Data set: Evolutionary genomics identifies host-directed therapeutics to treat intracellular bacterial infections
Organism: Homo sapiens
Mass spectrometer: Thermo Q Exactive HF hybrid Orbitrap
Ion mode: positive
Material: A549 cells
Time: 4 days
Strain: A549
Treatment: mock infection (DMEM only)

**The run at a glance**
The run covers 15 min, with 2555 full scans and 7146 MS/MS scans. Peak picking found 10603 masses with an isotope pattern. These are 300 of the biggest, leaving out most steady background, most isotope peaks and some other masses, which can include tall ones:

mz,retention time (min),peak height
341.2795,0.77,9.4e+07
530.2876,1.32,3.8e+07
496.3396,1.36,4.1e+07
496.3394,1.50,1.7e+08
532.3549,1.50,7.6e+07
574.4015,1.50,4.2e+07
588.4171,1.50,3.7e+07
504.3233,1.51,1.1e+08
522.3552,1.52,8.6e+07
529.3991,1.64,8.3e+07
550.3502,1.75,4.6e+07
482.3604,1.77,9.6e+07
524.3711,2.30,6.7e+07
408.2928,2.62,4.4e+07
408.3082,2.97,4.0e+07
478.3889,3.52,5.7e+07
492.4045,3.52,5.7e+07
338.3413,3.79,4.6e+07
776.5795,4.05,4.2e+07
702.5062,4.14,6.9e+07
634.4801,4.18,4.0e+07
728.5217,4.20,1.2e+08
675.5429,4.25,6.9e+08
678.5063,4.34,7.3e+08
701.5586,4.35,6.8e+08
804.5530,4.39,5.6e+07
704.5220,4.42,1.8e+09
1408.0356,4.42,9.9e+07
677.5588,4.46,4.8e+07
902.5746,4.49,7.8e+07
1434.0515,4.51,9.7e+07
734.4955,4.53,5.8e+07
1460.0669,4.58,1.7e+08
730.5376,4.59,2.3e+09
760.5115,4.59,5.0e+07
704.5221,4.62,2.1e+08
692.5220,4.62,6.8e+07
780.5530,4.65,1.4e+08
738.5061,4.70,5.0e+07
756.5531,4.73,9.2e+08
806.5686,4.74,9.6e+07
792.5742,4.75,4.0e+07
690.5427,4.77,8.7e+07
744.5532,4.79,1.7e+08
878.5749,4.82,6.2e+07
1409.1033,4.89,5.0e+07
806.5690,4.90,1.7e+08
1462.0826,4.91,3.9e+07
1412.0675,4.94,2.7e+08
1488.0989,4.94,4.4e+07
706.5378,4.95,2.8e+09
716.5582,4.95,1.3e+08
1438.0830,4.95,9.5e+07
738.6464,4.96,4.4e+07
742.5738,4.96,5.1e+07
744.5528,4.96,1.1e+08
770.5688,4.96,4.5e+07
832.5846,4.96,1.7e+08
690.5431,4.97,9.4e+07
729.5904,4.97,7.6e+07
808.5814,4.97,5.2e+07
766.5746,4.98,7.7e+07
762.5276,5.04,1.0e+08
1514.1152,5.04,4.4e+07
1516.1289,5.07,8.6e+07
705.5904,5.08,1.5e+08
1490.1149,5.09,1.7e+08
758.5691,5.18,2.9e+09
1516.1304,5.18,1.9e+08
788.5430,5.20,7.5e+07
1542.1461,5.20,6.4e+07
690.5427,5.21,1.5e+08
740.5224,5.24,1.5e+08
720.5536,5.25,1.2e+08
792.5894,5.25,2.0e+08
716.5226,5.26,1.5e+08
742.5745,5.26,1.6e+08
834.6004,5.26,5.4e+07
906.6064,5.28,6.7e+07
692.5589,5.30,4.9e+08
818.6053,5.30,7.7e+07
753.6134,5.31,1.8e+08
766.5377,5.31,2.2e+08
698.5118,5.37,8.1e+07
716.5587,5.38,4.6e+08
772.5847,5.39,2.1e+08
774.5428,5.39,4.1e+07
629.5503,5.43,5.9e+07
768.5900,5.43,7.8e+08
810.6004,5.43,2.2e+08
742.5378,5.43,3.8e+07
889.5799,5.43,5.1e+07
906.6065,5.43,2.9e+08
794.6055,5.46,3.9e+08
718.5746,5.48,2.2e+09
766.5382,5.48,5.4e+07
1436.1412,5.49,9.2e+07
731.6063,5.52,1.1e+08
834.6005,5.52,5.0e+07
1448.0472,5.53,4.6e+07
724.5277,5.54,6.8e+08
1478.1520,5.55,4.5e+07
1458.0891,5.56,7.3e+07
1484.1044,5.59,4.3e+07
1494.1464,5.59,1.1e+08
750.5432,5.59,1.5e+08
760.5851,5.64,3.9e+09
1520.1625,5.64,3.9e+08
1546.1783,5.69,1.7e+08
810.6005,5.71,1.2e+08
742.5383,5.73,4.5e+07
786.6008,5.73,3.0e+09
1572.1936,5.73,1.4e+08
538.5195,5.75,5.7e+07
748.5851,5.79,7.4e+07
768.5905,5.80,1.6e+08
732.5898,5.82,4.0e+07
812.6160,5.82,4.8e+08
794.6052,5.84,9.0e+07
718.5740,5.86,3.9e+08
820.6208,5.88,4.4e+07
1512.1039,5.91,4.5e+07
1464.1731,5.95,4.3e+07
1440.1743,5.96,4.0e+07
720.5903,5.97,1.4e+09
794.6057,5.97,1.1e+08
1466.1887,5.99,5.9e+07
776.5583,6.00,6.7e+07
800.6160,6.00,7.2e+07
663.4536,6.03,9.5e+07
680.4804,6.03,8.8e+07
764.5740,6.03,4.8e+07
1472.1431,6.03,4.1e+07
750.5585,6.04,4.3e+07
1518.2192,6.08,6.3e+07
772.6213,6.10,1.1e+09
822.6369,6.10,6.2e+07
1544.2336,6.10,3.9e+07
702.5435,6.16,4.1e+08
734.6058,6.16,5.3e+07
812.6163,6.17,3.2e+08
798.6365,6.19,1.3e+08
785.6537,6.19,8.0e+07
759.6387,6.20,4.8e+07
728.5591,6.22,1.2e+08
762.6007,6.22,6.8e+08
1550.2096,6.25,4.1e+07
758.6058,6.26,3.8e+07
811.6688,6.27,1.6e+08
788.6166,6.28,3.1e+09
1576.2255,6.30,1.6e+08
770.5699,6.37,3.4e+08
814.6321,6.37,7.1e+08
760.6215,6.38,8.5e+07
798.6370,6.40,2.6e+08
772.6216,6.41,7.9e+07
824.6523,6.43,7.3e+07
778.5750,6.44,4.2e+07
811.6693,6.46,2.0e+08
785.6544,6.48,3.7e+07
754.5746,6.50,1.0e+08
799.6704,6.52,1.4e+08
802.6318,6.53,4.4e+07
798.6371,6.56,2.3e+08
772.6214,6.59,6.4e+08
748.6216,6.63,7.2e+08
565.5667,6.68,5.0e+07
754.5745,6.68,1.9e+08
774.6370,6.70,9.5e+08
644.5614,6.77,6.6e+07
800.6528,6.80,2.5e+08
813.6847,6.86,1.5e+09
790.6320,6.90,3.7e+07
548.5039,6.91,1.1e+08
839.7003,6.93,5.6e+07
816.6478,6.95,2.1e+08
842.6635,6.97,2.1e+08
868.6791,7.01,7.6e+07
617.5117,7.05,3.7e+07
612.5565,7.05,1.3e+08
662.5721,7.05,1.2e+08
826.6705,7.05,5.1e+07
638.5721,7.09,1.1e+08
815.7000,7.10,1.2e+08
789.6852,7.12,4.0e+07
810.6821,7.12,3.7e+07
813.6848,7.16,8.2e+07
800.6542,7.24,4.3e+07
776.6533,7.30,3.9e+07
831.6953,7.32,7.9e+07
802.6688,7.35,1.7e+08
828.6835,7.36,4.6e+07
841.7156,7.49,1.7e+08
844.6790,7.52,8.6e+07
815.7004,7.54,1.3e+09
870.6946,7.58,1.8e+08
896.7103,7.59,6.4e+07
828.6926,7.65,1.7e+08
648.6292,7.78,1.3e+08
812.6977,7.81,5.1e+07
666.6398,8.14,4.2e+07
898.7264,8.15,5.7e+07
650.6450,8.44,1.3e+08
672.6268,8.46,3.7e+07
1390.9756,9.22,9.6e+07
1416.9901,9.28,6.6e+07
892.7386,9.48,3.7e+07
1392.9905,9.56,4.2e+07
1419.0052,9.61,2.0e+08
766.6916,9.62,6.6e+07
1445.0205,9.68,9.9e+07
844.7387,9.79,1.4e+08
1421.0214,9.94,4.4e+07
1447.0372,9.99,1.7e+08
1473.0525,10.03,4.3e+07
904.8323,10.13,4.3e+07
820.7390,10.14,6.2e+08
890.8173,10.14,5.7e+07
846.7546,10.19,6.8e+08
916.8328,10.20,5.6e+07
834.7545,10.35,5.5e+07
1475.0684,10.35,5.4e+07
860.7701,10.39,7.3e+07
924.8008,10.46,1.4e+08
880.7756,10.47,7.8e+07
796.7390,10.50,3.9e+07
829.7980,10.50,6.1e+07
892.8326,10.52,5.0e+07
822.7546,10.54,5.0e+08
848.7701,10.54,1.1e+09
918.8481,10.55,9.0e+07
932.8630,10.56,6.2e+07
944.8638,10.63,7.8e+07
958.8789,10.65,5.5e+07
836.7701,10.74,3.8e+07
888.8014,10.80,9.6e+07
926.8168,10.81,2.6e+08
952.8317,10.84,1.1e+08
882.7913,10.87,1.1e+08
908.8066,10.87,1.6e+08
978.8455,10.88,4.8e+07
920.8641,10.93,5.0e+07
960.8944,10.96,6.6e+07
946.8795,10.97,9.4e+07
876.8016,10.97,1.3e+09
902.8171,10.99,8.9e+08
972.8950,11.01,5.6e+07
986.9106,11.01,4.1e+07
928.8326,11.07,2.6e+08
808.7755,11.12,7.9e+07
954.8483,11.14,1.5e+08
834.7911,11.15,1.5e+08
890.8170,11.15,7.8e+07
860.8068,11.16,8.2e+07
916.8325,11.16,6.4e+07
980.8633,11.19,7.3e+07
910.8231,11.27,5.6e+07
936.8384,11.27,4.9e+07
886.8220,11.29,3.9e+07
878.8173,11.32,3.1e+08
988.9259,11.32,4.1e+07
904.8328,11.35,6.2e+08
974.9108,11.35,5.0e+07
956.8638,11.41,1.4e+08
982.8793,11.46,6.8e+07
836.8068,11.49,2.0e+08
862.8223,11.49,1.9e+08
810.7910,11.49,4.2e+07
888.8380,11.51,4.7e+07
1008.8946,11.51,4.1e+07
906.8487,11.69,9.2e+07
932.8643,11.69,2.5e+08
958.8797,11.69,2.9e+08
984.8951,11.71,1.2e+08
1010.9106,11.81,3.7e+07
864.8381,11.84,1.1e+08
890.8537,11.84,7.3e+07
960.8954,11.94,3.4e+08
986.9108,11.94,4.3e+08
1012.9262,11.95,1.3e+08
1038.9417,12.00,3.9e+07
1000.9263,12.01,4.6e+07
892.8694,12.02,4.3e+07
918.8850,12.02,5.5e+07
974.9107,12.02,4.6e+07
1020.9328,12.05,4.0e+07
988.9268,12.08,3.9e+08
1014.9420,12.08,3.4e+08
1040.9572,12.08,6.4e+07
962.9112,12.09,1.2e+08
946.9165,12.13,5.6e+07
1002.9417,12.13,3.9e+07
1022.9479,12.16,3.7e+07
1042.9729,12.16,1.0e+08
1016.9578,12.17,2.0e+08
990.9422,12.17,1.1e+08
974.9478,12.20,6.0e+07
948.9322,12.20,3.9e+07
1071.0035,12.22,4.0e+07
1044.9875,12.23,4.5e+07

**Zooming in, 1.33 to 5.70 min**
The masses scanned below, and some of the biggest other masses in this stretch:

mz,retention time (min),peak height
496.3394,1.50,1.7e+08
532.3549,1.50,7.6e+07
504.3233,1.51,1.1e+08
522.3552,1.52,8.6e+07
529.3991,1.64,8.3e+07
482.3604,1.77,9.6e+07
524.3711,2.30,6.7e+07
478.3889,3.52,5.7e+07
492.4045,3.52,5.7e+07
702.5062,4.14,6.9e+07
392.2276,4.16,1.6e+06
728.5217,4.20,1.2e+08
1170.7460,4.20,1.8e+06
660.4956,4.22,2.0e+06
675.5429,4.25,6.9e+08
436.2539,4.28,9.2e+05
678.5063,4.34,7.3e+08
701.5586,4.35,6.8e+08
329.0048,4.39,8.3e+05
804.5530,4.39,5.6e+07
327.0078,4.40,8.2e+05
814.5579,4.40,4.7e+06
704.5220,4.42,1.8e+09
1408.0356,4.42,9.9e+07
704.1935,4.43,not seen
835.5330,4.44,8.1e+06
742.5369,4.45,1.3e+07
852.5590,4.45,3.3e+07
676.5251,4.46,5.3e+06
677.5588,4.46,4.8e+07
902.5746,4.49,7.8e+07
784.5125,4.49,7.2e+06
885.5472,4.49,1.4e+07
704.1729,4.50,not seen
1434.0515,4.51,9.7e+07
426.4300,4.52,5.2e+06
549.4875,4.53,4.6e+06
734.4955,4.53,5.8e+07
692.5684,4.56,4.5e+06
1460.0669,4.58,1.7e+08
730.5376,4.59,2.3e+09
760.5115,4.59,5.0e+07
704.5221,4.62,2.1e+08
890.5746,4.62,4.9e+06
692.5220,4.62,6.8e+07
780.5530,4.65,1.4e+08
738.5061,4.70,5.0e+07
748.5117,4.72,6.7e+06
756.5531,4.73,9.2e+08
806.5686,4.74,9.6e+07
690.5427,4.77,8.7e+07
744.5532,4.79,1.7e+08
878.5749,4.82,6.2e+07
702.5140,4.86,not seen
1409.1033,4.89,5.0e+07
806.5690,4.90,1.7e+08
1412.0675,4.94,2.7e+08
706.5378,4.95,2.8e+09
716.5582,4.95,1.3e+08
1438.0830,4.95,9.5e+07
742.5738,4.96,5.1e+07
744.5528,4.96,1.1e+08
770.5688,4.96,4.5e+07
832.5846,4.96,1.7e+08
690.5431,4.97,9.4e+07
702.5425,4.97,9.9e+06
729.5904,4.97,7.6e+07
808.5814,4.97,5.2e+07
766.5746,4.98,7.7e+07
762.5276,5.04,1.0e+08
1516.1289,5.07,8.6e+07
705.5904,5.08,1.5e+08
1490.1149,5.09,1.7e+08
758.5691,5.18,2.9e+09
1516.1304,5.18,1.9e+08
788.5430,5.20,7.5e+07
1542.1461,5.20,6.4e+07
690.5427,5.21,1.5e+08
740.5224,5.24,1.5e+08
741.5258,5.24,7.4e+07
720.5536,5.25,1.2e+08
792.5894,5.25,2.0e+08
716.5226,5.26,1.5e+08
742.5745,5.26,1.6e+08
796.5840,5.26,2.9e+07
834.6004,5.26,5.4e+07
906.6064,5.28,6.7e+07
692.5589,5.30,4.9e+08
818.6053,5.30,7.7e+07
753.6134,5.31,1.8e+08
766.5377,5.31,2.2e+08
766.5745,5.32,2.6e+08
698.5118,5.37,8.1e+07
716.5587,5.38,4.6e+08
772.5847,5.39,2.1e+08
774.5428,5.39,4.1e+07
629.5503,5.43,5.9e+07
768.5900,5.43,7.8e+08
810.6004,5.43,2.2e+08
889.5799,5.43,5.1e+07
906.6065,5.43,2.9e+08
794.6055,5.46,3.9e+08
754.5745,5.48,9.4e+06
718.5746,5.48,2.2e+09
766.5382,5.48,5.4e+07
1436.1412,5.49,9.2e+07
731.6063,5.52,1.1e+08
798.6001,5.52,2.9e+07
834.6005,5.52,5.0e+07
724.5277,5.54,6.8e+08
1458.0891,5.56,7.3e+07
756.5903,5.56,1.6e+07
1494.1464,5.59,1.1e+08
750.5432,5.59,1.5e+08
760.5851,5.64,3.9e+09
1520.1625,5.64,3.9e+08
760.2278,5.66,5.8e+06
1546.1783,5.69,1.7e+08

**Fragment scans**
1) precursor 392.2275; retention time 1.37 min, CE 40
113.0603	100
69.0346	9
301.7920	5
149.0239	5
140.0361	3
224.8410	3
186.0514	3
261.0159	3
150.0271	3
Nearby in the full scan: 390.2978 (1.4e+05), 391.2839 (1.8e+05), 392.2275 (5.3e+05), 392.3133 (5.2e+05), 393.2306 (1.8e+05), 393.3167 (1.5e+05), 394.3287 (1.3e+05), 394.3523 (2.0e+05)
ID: Tentatively C=C(C)C(=O)OCCOCCOCCOCCOCCOC(=O)C(=C)C or a related isomer (C18H30O8, [M+NH4]+).
Fragment ions: 149.0239: C8H5O3+ | 113.0603: C6H9O2+ | 69.0346: C4H5O+
Possible structures for C18H30O8 [M+NH4]+ (probability): C=C(C)C(=O)OCCOCCOCCOCCOCCOC(=O)C(=C)C 37% | not listed 63%

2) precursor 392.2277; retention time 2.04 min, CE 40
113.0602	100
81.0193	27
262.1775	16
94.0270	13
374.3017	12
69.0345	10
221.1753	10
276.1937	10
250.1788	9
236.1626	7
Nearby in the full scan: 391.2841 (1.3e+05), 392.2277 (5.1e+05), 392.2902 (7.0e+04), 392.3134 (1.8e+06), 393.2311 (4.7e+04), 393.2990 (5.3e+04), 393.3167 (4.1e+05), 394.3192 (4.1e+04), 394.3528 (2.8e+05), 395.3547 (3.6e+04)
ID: Tentatively C=C(C)C(=O)OCCOCCOCCOCCOCCOC(=O)C(=C)C (C18H30O8, [M+NH4]+). The spectrum may be mixed.
Fragment ions: 221.1753: C11H25O4+ (C7H9NO4 lost) | 113.0602: C6H9O2+ | 69.0345: C4H5O+
Possible structures for C18H30O8 [M+NH4]+ (probability): C=C(C)C(=O)OCCOCCOCCOCCOCCOC(=O)C(=C)C 53% | not listed 47%

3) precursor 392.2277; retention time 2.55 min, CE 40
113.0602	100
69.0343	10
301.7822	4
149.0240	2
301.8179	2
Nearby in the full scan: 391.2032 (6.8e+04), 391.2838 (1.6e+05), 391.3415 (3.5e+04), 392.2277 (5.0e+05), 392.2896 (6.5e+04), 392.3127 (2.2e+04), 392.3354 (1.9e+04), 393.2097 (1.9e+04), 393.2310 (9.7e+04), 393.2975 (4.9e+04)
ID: Tentatively C=C(C)C(=O)OCCOCCOCCOCCOCCOC(=O)C(=C)C or a related isomer (C18H30O8, [M+NH4]+).
Fragment ions: 113.0602: C6H9O2+ | 69.0343: C4H5O+
Possible structures for C18H30O8 [M+NH4]+ (probability): C=C(C)C(=O)OCCOCCOCCOCCOCCOC(=O)C(=C)C 37% | not listed 63%

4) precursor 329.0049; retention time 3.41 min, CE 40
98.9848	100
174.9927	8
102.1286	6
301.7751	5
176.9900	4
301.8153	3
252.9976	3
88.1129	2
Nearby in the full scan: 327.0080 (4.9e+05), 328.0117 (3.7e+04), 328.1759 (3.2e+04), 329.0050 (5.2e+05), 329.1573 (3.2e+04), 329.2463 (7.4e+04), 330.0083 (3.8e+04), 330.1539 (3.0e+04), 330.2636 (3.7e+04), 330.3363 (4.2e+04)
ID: Tentative composition C9H19Cl3O4P+. What was isolated is the M+2 isotope of that ion.

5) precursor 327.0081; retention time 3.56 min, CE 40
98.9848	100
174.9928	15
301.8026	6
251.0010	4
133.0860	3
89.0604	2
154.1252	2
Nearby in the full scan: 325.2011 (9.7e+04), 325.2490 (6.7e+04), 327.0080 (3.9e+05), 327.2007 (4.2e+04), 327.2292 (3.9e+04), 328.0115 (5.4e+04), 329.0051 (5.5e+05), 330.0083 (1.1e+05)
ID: Tentative composition C9H19Cl3O4P+.
Possible structures for C9H18Cl3O4P [M+H]+ (probability): Tris(2-chloropropyl) phosphate, CC(Cl)COP(=O)(OCC(C)Cl)OCC(C)Cl 19% | Tris(1-chloro-2-propyl)phosphate, CC(CCl)OP(=O)(OC(C)CCl)OC(C)CCl 17% | bis(1-chloropropan-2-yl) 2-chloropropyl phosphate, CC(Cl)COP(=O)(OC(C)CCl)OC(C)CCl 6% | 1-chloropropan-2-yl bis(2-chloropropyl) phosphate, CC(Cl)COP(=O)(OCC(C)Cl)OC(C)CCl 4% | Tris(3-chloropropyl) phosphate, O=P(OCCCCl)(OCCCCl)OCCCCl 4% | not listed 50%

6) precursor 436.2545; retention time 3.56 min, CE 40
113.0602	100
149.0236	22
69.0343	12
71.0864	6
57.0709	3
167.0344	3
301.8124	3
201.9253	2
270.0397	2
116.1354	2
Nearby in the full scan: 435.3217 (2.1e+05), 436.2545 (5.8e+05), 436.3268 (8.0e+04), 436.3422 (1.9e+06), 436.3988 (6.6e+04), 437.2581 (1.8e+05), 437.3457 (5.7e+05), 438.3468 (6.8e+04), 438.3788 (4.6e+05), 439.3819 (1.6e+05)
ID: Tentatively C=C(C)C(=O)OCCOCCOCCOCCOCCOCCOC(=O)C(=C)C (C20H34O9, [M+NH4]+). Class: Carboxylic acids and derivatives. The spectrum may be mixed.
Fragment ions: 149.0236: C8H5O3+ | 113.0602: C6H9O2+ | 71.0864: C5H11+ | 69.0343: C4H5O+
Possible structures for C20H34O9 [M+NH4]+ (probability): C=C(C)C(=O)OCCOCCOCCOCCOCCOCCOC(=O)C(=C)C 65% | not listed 35%

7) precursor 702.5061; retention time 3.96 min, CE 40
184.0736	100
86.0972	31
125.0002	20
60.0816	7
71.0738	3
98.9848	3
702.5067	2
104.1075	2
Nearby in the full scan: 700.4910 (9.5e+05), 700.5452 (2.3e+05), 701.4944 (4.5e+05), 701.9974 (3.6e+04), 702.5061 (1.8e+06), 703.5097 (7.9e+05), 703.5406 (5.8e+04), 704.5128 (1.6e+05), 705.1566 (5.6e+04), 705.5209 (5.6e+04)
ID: phosphatidylcholine; PC 30:2; C38H72NO8P; [M+H]+.
Fragment ions: 702.5067: C38H73NO8P+ (precursor) | 184.0736: C5H15NO4P+ | 125.0002: C2H6O4P+ | 86.0972: C5H12N+ | 60.0816: C3H10N+

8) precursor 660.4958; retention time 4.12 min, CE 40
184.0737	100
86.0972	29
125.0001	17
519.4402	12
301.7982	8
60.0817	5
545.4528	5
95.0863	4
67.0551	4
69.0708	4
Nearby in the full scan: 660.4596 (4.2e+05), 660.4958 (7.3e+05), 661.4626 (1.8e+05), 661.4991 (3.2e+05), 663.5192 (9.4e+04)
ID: ether phosphatidylcholine; PC O-28:2; C36H70NO7P; [M+H]+.
Fragment ions: 184.0737: C5H15NO4P+ | 125.0001: C2H6O4P+ | 95.0863: C7H11+ | 86.0972: C5H12N+ | 69.0708: C5H9+ | 67.0551: C5H7+ | 60.0817: C3H10N+

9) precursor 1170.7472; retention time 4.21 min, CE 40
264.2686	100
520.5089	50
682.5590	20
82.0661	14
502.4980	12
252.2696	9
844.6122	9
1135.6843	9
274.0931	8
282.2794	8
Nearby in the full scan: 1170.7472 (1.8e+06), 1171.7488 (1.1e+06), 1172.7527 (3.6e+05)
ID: Tentative composition C57H108N3O21+.

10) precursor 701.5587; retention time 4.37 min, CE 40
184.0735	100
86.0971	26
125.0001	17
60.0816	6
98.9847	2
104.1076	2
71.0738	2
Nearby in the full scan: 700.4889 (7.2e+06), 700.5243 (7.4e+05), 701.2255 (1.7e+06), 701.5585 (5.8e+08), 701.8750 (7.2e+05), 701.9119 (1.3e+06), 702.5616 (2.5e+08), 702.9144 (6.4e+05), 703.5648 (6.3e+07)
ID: Level 3: SM 34:2;O2 | C39H77N2O6P | [M+H]+. Sum composition; the individual chains are not resolved.
Fragment ions: 184.0735: C5H15NO4P+ | 125.0001: C2H6O4P+ | 86.0971: C5H12N+ | 60.0816: C3H10N+

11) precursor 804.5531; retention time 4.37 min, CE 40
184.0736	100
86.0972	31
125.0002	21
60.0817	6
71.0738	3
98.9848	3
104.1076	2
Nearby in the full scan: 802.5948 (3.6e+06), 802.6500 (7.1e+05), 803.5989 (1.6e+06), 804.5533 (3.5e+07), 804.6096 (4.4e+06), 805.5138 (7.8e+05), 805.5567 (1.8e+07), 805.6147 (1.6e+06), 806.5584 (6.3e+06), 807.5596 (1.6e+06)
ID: Lipid: PC 38:7 (C46H78NO8P, [M+H]+). Sum composition; the individual chains are not resolved.
Fragment ions: 184.0736: C5H15NO4P+ | 125.0002: C2H6O4P+ | 86.0972: C5H12N+ | 60.0817: C3H10N+

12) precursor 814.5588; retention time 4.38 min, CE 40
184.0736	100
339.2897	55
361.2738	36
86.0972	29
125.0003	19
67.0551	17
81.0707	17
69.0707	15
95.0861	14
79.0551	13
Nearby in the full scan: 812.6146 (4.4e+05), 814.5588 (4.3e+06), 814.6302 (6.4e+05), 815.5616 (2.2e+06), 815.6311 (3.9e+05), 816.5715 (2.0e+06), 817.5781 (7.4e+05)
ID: Lipid PS 38:3 (C44H80NO10P, [M+H]+); chains and positions are not fixed.
Fragment ions: 184.0736: C5H15NO4P+ | 125.0003: C2H6O4P+ | 95.0861: C7H11+ | 86.0972: C5H12N+ | 81.0707: C6H9+ | 79.0551: C6H7+ | 69.0707: C5H9+ | 67.0551: C5H7+

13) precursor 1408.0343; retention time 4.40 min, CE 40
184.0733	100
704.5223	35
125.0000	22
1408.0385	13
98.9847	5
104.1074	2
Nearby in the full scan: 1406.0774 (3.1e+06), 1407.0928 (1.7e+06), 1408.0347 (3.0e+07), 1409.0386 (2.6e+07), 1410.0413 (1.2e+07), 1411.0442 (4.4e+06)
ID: A weak lead: PC 30:1, C38H74NO8P, [2M+H]+. Another ion of the same compound would help confirm this.
Fragment ions: 1408.0385: C76H149N2O16P2+ (precursor) | 125.0000: C2H6O4P+ | 98.9847: H4O4P+

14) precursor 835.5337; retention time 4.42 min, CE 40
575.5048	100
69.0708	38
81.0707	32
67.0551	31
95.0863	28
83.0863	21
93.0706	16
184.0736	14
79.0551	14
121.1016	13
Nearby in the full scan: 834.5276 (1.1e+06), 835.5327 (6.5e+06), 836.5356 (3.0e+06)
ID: Lipid PI 34:2 (C43H79O13P, [M+H]+); chains and positions are not fixed.
Fragment ions: 575.5048: C37H67O4+ | 121.1016: C9H13+ | 95.0863: C7H11+ | 93.0706: C7H9+ | 83.0863: C6H11+ | 81.0707: C6H9+ | 79.0551: C6H7+ | 69.0708: C5H9+ | 67.0551: C5H7+

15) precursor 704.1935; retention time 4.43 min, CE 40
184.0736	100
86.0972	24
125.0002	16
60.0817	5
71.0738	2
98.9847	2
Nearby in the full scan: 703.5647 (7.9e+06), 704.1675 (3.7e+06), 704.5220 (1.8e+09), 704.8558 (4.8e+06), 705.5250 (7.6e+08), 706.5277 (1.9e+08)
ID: Formula candidates: C34H35NNaO14+, score 0.15. By mass alone: 86.0972 C5H12N+.

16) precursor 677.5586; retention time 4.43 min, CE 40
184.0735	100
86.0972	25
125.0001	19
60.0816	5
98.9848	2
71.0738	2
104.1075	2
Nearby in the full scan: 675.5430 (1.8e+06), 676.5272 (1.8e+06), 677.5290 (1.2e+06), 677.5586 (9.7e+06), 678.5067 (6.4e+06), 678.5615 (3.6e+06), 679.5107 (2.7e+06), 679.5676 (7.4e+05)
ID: [M+H]+ of SM 32:0;O2, C37H77N2O6P (rule-based lipid annotation). Sum composition; the individual chains are not resolved.
Fragment ions: 184.0735: C5H15NO4P+ | 125.0001: C2H6O4P+ | 86.0972: C5H12N+ | 60.0816: C3H10N+

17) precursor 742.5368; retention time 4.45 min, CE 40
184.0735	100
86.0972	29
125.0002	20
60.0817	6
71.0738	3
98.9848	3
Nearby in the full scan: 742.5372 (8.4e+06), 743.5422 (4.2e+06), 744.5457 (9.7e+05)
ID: Ion formula C41H77NO8P+; adduct and structure open. Class: Glycerophospholipids.
Fragment ions: 184.0735: C5H15NO4P+ | 125.0002: C2H6O4P+ | 86.0972: C5H12N+ | 60.0817: C3H10N+

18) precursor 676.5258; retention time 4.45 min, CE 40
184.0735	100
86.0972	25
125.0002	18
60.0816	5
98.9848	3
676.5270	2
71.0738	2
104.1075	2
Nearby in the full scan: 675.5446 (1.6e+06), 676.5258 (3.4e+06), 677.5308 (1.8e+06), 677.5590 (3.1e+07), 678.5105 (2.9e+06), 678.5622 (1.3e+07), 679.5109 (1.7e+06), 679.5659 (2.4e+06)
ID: Level 3: PC O-29:1 | C37H74NO7P | [M+H]+.
Fragment ions: 676.5270: C37H75NO7P+ (precursor) | 184.0735: C5H15NO4P+ | 125.0002: C2H6O4P+ | 86.0972: C5H12N+ | 60.0816: C3H10N+

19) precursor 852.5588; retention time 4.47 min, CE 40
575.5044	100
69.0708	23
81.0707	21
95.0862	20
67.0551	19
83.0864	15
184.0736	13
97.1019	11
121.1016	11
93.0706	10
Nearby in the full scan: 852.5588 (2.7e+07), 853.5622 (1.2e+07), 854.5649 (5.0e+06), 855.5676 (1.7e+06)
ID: Comes out with scan 14, and the two masses fit one molecule, C43H79O13P, as [M+H]+ there and [M+NH4]+ here. [M+NH4]+ of PI 34:2, C43H79O13P (rule-based lipid annotation). Sum composition; the individual chains are not resolved.
Fragment ions: 121.1016: C9H13+ | 97.1019: C7H13+ | 95.0862: C7H11+ | 93.0706: C7H9+ | 83.0864: C6H11+ | 81.0707: C6H9+ | 69.0708: C5H9+ | 67.0551: C5H7+

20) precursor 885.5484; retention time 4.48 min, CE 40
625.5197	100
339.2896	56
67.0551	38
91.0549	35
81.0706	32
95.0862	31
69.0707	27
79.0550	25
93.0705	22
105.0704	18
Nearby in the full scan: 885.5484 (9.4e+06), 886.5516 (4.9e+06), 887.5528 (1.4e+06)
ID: Likely formula C47H81O13P ([M+H]+, ion C47H82O13P+). Class: Glycerophospholipids.
Fragment ions: 625.5197: C34H74O7P+ | 105.0704: C8H9+ | 95.0862: C7H11+ | 93.0705: C7H9+ | 91.0549: C7H7+ | 81.0706: C6H9+ | 79.0550: C6H7+ | 69.0707: C5H9+ | 67.0551: C5H7+

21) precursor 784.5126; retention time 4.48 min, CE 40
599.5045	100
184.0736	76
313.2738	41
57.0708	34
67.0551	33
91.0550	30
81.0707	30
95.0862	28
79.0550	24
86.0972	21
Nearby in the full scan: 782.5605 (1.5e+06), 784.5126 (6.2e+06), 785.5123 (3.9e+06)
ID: [M+H]+ of PS 36:4, C42H74NO10P (rule-based lipid annotation).
Fragment ions: 95.0862: C7H11+ | 91.0550: C7H7+ | 81.0707: C6H9+ | 79.0550: C6H7+ | 67.0551: C5H7+ | 57.0708: C4H9+

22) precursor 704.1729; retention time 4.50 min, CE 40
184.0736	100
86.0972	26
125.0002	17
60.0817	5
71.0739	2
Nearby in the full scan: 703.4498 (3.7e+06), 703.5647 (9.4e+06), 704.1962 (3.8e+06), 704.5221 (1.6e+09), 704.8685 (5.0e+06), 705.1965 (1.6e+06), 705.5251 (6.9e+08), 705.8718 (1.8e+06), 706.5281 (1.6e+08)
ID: By mass alone: 86.0972 C5H12N+, 60.0817 C3H10N+.

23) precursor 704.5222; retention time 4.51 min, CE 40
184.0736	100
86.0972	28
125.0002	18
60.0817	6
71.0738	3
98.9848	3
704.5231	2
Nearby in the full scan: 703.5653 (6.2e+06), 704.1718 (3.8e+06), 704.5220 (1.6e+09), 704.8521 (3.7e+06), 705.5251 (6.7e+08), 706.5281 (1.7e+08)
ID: Comes out with scan 13, and together they fit one molecule, C38H74NO8P, as [2M+H]+ there and [M+H]+ here. [M+H]+ of PC 30:1, C38H74NO8P (rule-based lipid annotation).
Fragment ions: 704.5231: C38H75NO8P+ (precursor) | 184.0736: C5H15NO4P+ | 125.0002: C2H6O4P+ | 86.0972: C5H12N+ | 60.0817: C3H10N+

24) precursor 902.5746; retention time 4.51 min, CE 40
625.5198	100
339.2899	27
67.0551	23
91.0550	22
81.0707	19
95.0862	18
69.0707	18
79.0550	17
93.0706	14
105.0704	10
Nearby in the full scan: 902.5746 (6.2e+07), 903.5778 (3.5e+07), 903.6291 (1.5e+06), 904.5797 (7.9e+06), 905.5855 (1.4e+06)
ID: Elutes with scan 20, and together they fit one molecule, C47H81O13P, as [M+H]+ there and [M+NH4]+ here. Lipid: PI 38:5 (C47H81O13P, [M+NH4]+).
Fragment ions: 625.5198: C34H74O7P+ | 105.0704: C8H9+ | 95.0862: C7H11+ | 93.0706: C7H9+ | 91.0550: C7H7+ | 81.0707: C6H9+ | 79.0550: C6H7+ | 69.0707: C5H9+ | 67.0551: C5H7+

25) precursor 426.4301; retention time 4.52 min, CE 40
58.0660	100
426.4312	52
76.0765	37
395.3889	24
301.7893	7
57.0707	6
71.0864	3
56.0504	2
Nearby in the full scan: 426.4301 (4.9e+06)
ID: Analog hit: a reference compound | CCCCCCCCCCCCCCCCCCCCCCCC(=O)NCCCC(=O)O | [M+H]+ | delta -27.9949 | -CO. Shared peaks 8, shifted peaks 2. So [M+H]+ of C27H55NO2. The scaffold is a hypothesis.
Fragment ions: 426.4312: C27H56NO2+ (precursor) | 76.0765: C3H10NO+ | 71.0864: C5H11+ | 58.0660: C3H8N+ | 57.0707: C4H9+

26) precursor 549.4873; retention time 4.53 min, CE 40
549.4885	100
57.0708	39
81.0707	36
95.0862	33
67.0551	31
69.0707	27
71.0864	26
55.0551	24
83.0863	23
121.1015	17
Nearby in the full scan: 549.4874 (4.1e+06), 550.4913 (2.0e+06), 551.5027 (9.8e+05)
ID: Ion formula C35H65O4+; adduct and structure open. Class: Glycerolipids.
Fragment ions: 549.4885: C35H65O4+ (precursor) | 121.1015: C9H13+ | 95.0862: C7H11+ | 83.0863: C6H11+ | 81.0707: C6H9+ | 71.0864: C5H11+ | 69.0707: C5H9+ | 67.0551: C5H7+ | 57.0708: C4H9+ | 55.0551: C4H7+

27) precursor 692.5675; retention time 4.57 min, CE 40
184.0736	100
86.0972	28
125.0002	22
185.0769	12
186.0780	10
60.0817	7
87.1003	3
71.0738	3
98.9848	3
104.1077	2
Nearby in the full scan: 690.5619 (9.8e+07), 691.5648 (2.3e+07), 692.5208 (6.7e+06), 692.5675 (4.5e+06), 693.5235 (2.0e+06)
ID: By mass alone: 86.0972 C5H12N+, 60.0817 C3H10N+. The spectrum may be mixed.

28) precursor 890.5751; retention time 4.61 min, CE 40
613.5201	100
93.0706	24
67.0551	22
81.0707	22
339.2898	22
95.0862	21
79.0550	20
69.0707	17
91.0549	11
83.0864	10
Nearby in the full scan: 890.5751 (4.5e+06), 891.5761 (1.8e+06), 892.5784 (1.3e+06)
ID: Fragments are those of a phosphatidylinositol. Mass fits PI 37:4, C46H81O13P, as [M+NH4]+.
Fragment ions: 95.0862: C7H11+ | 93.0706: C7H9+ | 91.0549: C7H7+ | 83.0864: C6H11+ | 81.0707: C6H9+ | 79.0550: C6H7+ | 69.0707: C5H9+ | 67.0551: C5H7+

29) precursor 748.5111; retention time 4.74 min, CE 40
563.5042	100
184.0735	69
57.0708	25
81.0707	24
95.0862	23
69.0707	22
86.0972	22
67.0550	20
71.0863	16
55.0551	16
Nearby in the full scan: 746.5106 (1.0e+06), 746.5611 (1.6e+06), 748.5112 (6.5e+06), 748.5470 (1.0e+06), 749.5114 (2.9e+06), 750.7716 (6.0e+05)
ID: Fragments are those of a phosphatidylserine. Mass fits PS 33:1, C39H74NO10P, as [M+H]+. Sum composition; the individual chains are not resolved.
Fragment ions: 95.0862: C7H11+ | 81.0707: C6H9+ | 71.0863: C5H11+ | 69.0707: C5H9+ | 67.0550: C5H7+ | 57.0708: C4H9+ | 55.0551: C4H7+

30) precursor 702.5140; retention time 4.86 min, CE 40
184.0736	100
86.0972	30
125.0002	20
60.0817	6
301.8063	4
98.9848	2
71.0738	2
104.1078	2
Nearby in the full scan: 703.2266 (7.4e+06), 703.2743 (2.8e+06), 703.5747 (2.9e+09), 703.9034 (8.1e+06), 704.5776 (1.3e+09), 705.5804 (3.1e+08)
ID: By mass alone: 86.0972 C5H12N+, 60.0817 C3H10N+.

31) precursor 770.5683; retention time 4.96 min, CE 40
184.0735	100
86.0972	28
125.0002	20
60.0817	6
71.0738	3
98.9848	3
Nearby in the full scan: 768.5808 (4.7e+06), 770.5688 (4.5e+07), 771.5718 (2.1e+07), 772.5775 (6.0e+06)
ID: Ion formula C43H81NO8P+; adduct and structure open. Class: Glycerophospholipids.
Fragment ions: 184.0735: C5H15NO4P+ | 125.0002: C2H6O4P+ | 86.0972: C5H12N+ | 60.0817: C3H10N+

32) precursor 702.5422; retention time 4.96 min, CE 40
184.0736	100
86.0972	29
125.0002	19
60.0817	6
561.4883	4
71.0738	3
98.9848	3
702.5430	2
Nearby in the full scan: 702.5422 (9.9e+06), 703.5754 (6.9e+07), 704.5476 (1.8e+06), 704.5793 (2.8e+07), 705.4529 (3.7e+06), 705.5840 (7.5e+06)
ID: Ion formula C39H77NO7P+; adduct and structure open. Class: Glycerophospholipids.
Fragment ions: 702.5430: C39H77NO7P+ (precursor) | 184.0736: C5H15NO4P+ | 125.0002: C2H6O4P+ | 86.0972: C5H12N+ | 60.0817: C3H10N+

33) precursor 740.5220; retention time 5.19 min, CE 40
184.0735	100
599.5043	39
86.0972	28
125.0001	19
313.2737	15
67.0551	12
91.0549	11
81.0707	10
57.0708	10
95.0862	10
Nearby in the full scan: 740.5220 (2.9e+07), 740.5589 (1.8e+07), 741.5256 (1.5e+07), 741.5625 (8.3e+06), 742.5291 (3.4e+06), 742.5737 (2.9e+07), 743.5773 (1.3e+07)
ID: Ion formula C41H75NO8P+; adduct and structure open. Class: Glycerophospholipids.
Fragment ions: 184.0735: C5H15NO4P+ | 125.0001: C2H6O4P+ | 95.0862: C7H11+ | 91.0549: C7H7+ | 86.0972: C5H12N+ | 81.0707: C6H9+ | 67.0551: C5H7+ | 57.0708: C4H9+

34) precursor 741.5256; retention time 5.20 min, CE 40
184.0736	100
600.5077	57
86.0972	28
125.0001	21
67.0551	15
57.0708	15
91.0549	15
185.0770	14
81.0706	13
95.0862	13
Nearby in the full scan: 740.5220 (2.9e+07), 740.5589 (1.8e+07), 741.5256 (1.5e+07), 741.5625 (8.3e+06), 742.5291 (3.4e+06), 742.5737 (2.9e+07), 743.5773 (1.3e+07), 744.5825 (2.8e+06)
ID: Ion formula C41H75NO8P+; adduct and structure open. Class: Glycerophospholipids. What was isolated is the M+1 isotope of that ion.

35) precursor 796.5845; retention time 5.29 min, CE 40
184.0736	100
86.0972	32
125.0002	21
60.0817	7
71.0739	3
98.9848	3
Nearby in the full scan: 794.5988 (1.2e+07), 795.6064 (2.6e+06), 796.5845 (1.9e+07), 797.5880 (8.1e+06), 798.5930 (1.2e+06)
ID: Ion formula C45H83NO8P+; adduct and structure open. Class: Glycerophospholipids.
Fragment ions: 184.0736: C5H15NO4P+ | 125.0002: C2H6O4P+ | 86.0972: C5H12N+ | 60.0817: C3H10N+

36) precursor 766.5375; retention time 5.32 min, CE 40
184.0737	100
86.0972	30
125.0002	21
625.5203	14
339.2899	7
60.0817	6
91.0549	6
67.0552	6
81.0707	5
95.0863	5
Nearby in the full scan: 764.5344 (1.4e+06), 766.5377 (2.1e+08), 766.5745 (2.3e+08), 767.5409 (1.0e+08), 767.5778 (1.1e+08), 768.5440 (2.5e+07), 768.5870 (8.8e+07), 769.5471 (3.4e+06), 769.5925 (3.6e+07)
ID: Ion formula C43H77NO8P+; adduct and structure open. Class: Glycerophospholipids.
Fragment ions: 184.0737: C5H15NO4P+ | 125.0002: C2H6O4P+ | 95.0863: C7H11+ | 91.0549: C7H7+ | 86.0972: C5H12N+ | 81.0707: C6H9+ | 67.0552: C5H7+ | 60.0817: C3H10N+

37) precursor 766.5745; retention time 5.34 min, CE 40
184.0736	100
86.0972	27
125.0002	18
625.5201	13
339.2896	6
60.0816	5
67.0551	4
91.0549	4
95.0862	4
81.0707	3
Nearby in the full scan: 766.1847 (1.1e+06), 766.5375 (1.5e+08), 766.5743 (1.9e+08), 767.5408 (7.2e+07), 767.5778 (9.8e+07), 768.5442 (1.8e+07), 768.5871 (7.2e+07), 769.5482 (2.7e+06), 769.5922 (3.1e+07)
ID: [M+H]+ of PC O-36:5, C44H80NO7P (rule-based lipid annotation).
Fragment ions: 625.5201: C34H74O7P+ (C10H7N lost) | 184.0736: C5H15NO4P+ | 125.0002: C2H6O4P+ | 91.0549: C7H7+ | 86.0972: C5H12N+ | 67.0551: C5H7+ | 60.0816: C3H10N+

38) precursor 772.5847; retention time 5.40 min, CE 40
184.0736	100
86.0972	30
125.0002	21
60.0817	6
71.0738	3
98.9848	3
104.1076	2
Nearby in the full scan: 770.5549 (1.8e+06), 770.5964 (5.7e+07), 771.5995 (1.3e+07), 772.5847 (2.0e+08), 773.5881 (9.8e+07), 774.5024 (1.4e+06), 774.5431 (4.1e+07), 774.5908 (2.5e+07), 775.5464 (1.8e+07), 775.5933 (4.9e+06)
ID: Ion formula C43H83NO8P+; adduct and structure open. Class: Glycerophospholipids.
Fragment ions: 184.0736: C5H15NO4P+ | 125.0002: C2H6O4P+ | 86.0972: C5H12N+ | 60.0817: C3H10N+

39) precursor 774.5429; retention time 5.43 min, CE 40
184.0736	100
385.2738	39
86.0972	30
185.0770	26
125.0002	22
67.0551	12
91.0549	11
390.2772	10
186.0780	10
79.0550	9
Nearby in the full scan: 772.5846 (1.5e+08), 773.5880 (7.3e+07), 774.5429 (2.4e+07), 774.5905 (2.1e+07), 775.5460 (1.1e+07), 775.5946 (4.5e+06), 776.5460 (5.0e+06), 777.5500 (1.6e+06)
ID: Ion formula C45H77NO7P+; adduct and structure open. Class: Glycerophospholipids.
Fragment ions: 385.2738: C18H42O6P+ | 184.0736: C5H15NO4P+ | 125.0002: C2H6O4P+ | 91.0549: C7H7+ | 86.0972: C5H12N+ | 79.0550: C6H7+ | 67.0551: C5H7+

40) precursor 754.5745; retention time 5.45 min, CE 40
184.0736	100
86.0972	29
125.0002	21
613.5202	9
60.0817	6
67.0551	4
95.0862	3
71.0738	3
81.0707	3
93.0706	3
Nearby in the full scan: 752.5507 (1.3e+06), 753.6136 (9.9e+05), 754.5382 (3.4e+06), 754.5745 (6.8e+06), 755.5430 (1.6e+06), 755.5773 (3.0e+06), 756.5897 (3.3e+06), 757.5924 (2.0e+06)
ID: Tentative composition C43H81NO7P+.
Fragment ions: 184.0736: C5H15NO4P+ | 125.0002: C2H6O4P+ | 86.0972: C5H12N+ | 60.0817: C3H10N+

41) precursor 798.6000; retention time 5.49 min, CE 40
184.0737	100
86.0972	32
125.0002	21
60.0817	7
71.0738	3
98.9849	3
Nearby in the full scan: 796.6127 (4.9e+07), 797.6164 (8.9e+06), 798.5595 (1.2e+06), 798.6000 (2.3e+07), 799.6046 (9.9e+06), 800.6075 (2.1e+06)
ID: Ion formula C45H85NO8P+; adduct and structure open. Class: Glycerophospholipids.
Fragment ions: 184.0737: C5H15NO4P+ | 125.0002: C2H6O4P+ | 86.0972: C5H12N+ | 60.0817: C3H10N+

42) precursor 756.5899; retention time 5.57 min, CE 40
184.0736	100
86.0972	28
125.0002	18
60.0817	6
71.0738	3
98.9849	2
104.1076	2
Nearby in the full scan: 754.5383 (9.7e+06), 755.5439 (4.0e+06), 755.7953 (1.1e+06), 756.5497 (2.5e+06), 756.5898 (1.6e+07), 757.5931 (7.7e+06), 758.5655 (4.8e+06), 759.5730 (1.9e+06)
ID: Ion formula C43H83NO7P+; adduct and structure open. Class: Glycerophospholipids.
Fragment ions: 184.0736: C5H15NO4P+ | 125.0002: C2H6O4P+ | 86.0972: C5H12N+ | 60.0817: C3H10N+

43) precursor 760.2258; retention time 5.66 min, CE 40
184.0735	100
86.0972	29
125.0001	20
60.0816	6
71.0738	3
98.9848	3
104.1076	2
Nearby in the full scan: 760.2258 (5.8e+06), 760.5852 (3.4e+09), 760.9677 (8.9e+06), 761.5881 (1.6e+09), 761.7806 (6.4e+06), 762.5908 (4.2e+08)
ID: By mass alone: 86.0972 C5H12N+, 60.0816 C3H10N+. The spectrum may be mixed.

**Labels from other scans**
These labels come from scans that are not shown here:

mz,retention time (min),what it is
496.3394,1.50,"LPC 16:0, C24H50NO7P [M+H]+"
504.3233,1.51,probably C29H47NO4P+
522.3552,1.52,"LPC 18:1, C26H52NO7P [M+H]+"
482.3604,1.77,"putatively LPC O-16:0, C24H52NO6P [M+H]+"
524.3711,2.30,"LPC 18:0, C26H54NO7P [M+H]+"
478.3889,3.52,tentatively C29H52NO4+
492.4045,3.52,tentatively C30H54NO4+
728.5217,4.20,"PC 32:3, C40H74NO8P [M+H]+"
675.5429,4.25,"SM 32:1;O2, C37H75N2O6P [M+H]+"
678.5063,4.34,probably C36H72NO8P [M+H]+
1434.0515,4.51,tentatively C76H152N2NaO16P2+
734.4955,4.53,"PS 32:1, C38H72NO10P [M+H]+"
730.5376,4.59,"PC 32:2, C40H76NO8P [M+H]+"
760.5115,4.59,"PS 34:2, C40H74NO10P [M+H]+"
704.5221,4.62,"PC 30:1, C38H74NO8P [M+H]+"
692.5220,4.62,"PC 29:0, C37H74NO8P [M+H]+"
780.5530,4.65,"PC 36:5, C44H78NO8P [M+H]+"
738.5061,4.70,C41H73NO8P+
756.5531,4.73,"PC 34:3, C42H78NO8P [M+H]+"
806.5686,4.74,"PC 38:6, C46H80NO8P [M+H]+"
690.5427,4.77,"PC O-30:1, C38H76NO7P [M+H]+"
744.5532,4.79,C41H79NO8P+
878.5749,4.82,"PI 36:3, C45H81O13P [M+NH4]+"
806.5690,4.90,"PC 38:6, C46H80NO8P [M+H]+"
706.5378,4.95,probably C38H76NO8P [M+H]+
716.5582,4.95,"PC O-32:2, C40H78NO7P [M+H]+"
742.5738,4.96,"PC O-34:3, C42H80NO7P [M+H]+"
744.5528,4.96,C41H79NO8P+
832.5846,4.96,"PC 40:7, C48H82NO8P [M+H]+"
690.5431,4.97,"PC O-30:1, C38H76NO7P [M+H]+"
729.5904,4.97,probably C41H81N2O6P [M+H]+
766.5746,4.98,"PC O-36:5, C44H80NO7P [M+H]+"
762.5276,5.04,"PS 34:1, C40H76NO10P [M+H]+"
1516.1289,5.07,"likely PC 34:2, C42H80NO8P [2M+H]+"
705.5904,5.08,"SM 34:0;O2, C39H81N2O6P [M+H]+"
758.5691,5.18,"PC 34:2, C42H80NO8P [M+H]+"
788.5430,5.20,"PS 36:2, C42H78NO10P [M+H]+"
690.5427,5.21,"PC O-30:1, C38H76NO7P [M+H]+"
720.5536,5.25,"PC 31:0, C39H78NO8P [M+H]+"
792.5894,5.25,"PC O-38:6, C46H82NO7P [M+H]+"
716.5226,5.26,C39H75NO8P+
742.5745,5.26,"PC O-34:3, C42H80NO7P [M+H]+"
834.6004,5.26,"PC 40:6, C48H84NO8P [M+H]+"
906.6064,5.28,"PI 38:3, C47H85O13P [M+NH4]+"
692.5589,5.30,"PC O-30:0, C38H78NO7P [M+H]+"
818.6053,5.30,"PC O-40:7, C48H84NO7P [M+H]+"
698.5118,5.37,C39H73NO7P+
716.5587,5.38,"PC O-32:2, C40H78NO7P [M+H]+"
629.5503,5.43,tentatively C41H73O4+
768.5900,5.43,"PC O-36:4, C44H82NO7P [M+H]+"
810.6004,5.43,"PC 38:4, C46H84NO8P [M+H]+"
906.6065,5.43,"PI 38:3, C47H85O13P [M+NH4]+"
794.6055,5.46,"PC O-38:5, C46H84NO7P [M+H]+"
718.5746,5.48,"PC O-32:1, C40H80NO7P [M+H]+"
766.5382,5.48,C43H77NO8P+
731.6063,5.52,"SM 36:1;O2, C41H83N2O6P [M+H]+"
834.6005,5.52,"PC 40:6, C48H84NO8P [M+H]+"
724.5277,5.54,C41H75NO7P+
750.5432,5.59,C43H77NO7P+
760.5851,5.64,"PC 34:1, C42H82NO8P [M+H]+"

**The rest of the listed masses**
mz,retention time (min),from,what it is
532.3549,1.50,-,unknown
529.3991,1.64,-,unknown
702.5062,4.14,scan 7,"PC 30:2, C38H72NO8P [M+H]+"
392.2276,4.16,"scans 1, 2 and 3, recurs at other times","tentatively C=C(C)C(=O)OCCOCCOCCOCCOCCOC(=O)C(=C)C or an isomer, C18H30O8 [M+NH4]+, usually a lab contaminant (perhaps background, or a peak's tail)"
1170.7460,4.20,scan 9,tentatively C57H108N3O21+
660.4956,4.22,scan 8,"PC O-28:2, C36H70NO7P [M+H]+"
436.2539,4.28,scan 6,"tentatively C=C(C)C(=O)OCCOCCOCCOCCOCCOCCOC(=O)C(=C)C, C20H34O9 [M+NH4]+ (the spectrum may be mixed), usually a lab contaminant"
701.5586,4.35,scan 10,"SM 34:2;O2, C39H77N2O6P [M+H]+"
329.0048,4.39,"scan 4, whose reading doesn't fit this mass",unknown
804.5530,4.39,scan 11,"PC 38:7, C46H78NO8P [M+H]+"
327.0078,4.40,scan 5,tentatively C9H19Cl3O4P+
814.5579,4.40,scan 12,"PS 38:3, C44H80NO10P [M+H]+"
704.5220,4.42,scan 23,"PC 30:1, C38H74NO8P [M+H]+"
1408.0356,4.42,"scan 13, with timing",probably [2M+H]+ of the molecule that gives 704.5220 (PC 30:1)
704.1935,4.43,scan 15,unknown
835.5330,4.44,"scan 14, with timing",probably [M+H]+ of the molecule that gives 852.5590 (PI 34:2)
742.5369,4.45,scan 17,C41H77NO8P+
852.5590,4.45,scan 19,"PI 34:2, C43H79O13P [M+NH4]+"
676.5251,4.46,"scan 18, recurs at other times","PC O-29:1, C37H74NO7P [M+H]+ (perhaps background, or a peak's tail)"
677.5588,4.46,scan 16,"SM 32:0;O2, C37H77N2O6P [M+H]+"
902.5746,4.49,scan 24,"PI 38:5, C47H81O13P [M+NH4]+"
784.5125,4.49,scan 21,"PS 36:4, C42H74NO10P [M+H]+"
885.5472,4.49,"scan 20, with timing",probably [M+H]+ of the molecule that gives 902.5746 (PI 38:5)
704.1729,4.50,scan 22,unknown
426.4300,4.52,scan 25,probably C27H55NO2 [M+H]+
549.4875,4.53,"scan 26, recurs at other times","C35H65O4+ (perhaps background, or a peak's tail)"
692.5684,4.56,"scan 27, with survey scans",probably an isotope peak of 689.5588
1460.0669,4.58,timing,probably [2M+H]+ of the molecule that gives 730.5376 (PC 32:2)
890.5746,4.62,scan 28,"PI 37:4, C46H81O13P [M+NH4]+"
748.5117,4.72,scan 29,"PS 33:1, C39H74NO10P [M+H]+"
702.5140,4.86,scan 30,unknown
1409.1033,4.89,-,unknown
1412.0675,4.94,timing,probably [2M+H]+ of the molecule that gives 706.5378 (C38H76NO8P)
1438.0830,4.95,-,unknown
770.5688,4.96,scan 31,C43H81NO8P+
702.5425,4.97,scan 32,C39H77NO7P+
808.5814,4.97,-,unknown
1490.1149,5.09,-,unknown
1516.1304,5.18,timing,probably [2M+H]+ of the molecule that gives 758.5691 (PC 34:2)
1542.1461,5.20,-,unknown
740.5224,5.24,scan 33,C41H75NO8P+
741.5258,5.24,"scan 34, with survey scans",probably an isotope peak of 740.5224
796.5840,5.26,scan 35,C45H83NO8P+
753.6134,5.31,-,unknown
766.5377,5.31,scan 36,C43H77NO8P+
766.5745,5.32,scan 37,"PC O-36:5, C44H80NO7P [M+H]+"
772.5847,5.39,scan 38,C43H83NO8P+
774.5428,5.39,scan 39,C45H77NO7P+
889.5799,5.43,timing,probably [M+H]+ of the molecule that gives 906.6065 (PI 38:3)
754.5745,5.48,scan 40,tentatively C43H81NO7P+
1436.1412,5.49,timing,probably [2M+H]+ of the molecule that gives 718.5746 (PC O-32:1)
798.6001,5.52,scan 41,C45H85NO8P+
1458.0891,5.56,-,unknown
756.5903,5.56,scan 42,C43H83NO7P+
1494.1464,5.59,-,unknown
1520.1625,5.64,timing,probably [2M+H]+ of the molecule that gives 760.5851 (PC 34:1)
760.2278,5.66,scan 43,unknown
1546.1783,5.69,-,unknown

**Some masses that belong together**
- At 4.42 min, 2 masses probably come from one molecule, PC 30:1 (C38H74NO8P): 704.5220 [M+H]+ and 1408.0356 [2M+H]+.
- At 4.45 min, 2 masses probably come from one molecule, PI 34:2 (C43H79O13P): 852.5590 [M+NH4]+ and 835.5330 [M+H]+.
- At 4.49 min, 2 masses probably come from one molecule, PI 38:5 (C47H81O13P): 902.5746 [M+NH4]+ and 885.5472 [M+H]+.
- At 4.59 min, 2 masses probably come from one molecule, PC 32:2 (C40H76NO8P): 730.5376 [M+H]+ and 1460.0669 [2M+H]+.
- At 4.95 min, 2 masses probably come from one molecule, C38H76NO8P: 706.5378 [M+H]+ and 1412.0675 [2M+H]+.
- At 5.18 min, 2 masses probably come from one molecule, PC 34:2 (C42H80NO8P): 758.5691 [M+H]+ and 1516.1304 [2M+H]+.
- At 5.43 min, 2 masses probably come from one molecule, PI 38:3 (C47H85O13P): 906.6065 [M+NH4]+ and 889.5799 [M+H]+.
- At 5.48 min, 2 masses probably come from one molecule, PC O-32:1 (C40H80NO7P): 718.5746 [M+H]+ and 1436.1412 [2M+H]+.
- At 5.64 min, 2 masses probably come from one molecule, PC 34:1 (C42H82NO8P): 760.5851 [M+H]+ and 1520.1625 [2M+H]+.